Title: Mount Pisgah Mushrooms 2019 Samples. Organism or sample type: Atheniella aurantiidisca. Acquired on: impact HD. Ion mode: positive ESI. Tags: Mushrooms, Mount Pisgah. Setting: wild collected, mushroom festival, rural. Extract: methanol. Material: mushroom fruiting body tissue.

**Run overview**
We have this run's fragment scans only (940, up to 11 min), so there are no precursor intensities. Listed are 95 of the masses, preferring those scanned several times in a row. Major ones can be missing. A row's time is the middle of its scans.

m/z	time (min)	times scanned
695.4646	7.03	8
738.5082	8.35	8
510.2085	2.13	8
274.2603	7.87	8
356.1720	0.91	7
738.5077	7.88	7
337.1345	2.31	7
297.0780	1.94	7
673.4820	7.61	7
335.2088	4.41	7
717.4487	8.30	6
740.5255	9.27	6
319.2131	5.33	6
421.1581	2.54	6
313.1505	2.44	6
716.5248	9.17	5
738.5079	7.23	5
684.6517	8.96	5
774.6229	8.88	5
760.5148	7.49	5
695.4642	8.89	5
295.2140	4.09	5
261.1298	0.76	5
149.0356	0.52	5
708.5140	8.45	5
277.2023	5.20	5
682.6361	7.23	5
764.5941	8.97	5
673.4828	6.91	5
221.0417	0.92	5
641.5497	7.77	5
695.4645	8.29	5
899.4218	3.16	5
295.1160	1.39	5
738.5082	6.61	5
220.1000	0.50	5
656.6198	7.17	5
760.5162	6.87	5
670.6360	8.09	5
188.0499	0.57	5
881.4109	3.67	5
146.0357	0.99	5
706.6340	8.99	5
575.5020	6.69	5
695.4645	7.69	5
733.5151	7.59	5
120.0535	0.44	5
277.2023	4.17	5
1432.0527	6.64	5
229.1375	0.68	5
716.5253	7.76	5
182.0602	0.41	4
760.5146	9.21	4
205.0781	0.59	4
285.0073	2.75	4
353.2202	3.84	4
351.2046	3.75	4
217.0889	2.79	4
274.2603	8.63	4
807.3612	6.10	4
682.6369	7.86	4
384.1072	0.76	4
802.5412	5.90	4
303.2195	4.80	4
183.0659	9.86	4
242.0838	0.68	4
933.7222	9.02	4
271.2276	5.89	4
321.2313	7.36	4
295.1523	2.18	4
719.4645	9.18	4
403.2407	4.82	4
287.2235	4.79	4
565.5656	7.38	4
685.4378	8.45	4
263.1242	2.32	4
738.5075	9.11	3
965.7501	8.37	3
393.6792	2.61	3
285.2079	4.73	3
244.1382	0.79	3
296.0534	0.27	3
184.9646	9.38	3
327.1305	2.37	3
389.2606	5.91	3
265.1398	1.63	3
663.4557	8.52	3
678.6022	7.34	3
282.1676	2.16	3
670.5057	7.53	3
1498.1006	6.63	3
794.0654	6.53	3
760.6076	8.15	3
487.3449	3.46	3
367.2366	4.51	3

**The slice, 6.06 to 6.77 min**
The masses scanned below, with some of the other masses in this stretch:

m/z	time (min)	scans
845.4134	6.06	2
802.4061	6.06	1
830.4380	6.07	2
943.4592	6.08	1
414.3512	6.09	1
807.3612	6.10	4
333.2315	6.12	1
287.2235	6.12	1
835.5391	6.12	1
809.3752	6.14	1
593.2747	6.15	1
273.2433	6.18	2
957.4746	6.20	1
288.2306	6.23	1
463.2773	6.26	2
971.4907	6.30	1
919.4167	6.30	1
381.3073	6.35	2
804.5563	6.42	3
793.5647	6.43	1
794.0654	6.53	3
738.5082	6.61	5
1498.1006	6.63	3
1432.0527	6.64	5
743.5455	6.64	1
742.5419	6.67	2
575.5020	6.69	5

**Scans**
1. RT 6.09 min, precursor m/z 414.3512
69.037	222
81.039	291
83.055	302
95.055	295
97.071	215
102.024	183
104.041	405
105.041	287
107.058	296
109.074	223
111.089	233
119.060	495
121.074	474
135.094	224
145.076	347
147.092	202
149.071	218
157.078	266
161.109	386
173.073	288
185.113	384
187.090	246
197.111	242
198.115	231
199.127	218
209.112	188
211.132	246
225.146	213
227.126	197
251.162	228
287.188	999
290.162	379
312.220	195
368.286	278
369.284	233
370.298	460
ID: Small ions: 147.092 C9H11N2+, 145.076 C9H9N2+, 119.060 C7H7N2+.

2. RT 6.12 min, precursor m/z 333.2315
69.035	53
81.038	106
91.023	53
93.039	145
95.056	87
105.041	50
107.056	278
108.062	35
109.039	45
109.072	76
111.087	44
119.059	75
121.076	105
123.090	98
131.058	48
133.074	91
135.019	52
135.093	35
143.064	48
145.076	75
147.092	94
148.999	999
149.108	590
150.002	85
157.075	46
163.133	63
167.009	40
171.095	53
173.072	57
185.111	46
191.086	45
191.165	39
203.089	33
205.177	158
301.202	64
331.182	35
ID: Small ions: 147.092 C9H11N2+, 145.076 C9H9N2+, 121.076 C7H9N2+.

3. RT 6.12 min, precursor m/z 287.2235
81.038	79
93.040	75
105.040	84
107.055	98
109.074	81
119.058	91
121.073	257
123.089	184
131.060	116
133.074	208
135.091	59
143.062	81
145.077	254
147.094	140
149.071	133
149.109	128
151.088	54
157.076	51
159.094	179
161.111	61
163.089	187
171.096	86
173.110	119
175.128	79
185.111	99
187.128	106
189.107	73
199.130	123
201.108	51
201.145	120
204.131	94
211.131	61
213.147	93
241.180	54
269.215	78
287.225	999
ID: Neutral losses: C2H6O to 241.180. Small ions: 157.076 C10H9N2+, 131.060 C8H7N2+.

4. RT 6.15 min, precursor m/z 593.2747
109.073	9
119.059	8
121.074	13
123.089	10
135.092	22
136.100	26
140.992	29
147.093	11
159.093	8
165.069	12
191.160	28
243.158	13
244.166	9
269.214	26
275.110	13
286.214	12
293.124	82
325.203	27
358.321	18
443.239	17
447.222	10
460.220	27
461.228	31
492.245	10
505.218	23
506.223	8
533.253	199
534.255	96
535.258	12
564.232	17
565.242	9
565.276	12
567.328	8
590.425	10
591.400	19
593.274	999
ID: Neutral losses: C2H4O2 to 533.253. Small ions: 135.092 C8H11N2+.

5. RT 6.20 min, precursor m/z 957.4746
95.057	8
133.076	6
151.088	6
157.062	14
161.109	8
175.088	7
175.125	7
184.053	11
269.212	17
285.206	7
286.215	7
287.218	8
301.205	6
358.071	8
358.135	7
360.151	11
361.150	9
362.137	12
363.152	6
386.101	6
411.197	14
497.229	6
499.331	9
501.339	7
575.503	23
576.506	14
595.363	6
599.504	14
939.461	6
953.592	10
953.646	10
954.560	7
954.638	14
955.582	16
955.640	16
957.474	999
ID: Neutral losses: H2O to 939.461. Small ions: 133.076 C8H9N2+.

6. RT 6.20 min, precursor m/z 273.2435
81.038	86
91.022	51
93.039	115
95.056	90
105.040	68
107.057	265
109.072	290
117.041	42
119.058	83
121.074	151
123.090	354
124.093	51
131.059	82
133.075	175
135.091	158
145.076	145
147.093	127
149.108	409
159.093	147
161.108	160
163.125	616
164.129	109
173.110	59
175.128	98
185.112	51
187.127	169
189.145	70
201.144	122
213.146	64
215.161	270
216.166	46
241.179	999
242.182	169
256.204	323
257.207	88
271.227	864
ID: Best ion formula, uncertain: C16H33O3+. Some main peaks are unassigned, so the spectrum may be mixed.

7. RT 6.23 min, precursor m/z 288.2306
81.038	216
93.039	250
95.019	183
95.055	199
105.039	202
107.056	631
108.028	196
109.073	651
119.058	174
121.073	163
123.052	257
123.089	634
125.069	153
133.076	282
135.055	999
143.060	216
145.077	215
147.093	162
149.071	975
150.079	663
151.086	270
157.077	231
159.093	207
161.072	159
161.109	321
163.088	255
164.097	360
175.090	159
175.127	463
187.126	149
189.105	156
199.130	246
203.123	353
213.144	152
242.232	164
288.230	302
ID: No annotation.

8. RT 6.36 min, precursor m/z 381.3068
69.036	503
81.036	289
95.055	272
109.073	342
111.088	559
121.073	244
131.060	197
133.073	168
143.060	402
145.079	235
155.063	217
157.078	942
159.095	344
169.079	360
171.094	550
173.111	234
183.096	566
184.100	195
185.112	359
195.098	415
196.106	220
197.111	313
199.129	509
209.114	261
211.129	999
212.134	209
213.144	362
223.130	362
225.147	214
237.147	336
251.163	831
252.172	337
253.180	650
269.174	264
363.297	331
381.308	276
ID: Neutral losses: H2O to 363.297. Small ions: 143.060 C9H7N2+, 131.060 C8H7N2+.

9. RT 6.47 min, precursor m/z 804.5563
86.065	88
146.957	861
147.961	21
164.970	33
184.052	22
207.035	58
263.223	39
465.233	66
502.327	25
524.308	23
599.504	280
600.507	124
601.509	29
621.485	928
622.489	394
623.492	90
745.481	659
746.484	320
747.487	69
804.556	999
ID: A weak lead: PC 36:4, C44H80NO8P, [M+Na]+. This scan alone may not settle the call.
Assigned peaks: 263.223 C14H31O4+; 745.481 C41H71NaO8P+ (loss of C3H9N); 804.556 C44H80NNaO8P+ (precursor)

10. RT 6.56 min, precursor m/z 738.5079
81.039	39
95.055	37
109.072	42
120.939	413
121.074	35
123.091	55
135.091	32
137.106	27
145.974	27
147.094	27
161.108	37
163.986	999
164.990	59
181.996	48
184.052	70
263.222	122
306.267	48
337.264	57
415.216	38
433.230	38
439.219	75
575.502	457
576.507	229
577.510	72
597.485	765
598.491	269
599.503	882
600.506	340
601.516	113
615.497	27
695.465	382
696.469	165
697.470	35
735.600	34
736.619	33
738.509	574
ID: Best ion formula, uncertain: C41H73NO8P+. This scan alone may not settle the call.

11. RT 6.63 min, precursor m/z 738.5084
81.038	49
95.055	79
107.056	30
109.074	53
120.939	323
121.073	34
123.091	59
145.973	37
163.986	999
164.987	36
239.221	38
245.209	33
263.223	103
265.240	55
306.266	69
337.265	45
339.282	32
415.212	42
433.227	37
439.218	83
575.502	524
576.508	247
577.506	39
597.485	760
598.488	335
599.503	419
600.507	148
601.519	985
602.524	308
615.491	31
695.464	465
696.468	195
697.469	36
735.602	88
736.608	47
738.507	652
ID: Best ion formula, uncertain: C41H73NO8P+. Another ion of the same compound would help confirm this.

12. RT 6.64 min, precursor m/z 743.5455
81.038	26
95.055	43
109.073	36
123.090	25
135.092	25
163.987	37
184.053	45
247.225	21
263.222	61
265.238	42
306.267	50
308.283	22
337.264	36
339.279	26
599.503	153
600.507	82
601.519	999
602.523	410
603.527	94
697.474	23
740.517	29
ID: Best ion formula, uncertain: C41H77NO8P+. What was isolated is the M+1 isotope of that ion.

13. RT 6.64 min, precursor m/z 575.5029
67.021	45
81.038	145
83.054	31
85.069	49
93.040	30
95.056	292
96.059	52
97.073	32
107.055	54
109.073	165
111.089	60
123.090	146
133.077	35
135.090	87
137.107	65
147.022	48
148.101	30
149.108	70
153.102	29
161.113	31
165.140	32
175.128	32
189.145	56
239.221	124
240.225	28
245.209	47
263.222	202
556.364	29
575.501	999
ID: Small ions: 149.108 C9H13N2+, 137.107 C8H13N2+.

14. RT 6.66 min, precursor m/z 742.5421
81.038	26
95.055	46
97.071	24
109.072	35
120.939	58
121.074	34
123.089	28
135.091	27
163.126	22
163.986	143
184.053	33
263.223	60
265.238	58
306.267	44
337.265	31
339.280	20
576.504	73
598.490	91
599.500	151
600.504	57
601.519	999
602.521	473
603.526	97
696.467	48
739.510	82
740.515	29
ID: Lipid: PE 36:3 (C41H76NO8P, [M+H]+).
Assigned peaks: 263.223 C14H31O4+; 599.500 C39H67O4+; 601.519 C39H69O4+

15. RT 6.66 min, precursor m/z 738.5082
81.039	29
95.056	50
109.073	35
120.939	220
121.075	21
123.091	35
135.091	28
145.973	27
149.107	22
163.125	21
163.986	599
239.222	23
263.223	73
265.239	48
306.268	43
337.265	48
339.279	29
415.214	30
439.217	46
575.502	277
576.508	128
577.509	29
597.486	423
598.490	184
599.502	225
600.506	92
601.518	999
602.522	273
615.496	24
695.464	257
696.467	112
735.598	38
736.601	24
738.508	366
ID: A weak lead: PA 36:4, C39H69O8P, [M+CH3CN+H]+. Another ion of the same compound would help confirm this.
Assigned peaks: 263.223 C14H31O4+; 575.502 C37H67O4+; 599.502 C39H67O4+; 601.518 C39H69O4+; 695.464 C39H68O8P+ (loss of C2H5N); 738.508 C41H73NO8P+ (precursor)

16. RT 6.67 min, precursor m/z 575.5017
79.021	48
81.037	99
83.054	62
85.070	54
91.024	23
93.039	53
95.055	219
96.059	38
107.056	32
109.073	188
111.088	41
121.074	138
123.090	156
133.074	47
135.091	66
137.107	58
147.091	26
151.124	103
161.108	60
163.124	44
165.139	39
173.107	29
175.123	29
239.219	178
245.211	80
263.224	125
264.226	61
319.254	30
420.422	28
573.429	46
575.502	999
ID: Small ions: 173.107 C11H13N2+, 165.139 C10H17N2+, 151.124 C9H15N2+, 147.091 C9H11N2+, 137.107 C8H13N2+.

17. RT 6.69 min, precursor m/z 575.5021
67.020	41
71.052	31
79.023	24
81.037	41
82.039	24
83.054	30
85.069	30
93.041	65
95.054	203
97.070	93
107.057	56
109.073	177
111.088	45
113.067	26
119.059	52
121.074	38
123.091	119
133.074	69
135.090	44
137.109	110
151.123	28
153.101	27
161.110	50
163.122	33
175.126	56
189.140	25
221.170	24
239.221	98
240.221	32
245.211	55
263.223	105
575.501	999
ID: Small ions: 151.123 C9H15N2+, 119.059 C7H7N2+, 82.039 C3H4N3+.

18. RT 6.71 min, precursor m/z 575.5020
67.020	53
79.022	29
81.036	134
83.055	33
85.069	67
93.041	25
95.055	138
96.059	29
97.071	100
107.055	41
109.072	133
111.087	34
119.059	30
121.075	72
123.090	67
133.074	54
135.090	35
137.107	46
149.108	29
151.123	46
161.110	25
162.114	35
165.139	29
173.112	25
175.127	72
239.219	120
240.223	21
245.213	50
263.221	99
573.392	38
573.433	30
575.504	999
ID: Small ions: 165.139 C10H17N2+, 151.123 C9H15N2+, 137.107 C8H13N2+.

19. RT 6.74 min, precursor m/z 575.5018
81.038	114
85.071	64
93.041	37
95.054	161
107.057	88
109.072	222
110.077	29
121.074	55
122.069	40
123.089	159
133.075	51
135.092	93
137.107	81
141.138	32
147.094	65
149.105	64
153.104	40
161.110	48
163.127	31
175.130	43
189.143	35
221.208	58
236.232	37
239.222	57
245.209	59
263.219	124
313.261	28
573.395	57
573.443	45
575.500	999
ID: Small ions: 141.138 C8H17N2+, 137.107 C8H13N2+, 135.092 C8H11N2+, 133.075 C8H9N2+.

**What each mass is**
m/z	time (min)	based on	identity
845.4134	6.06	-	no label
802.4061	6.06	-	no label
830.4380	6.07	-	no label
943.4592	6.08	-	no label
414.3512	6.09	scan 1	no label
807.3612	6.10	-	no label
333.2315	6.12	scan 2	no label
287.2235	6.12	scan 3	no label
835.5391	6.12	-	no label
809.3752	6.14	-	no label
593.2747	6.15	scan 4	no label
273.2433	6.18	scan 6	tentatively C16H33O3+ (the spectrum may be mixed)
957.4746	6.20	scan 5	no label
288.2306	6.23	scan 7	no label
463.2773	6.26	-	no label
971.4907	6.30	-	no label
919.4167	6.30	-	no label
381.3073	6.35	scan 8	no label
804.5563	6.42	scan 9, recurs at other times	tentatively PC 36:4, C44H80NO8P [M+Na]+ (perhaps background, or a peak's tail)
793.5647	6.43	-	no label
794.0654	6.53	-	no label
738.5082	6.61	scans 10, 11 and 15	tentatively PA 36:4, C39H69O8P [M+CH3CN+H]+
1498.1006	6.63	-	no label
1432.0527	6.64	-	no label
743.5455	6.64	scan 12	perhaps an isotope peak of C41H77NO8P+
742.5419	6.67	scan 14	PE 36:3, C41H76NO8P [M+H]+
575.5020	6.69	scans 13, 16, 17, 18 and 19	no label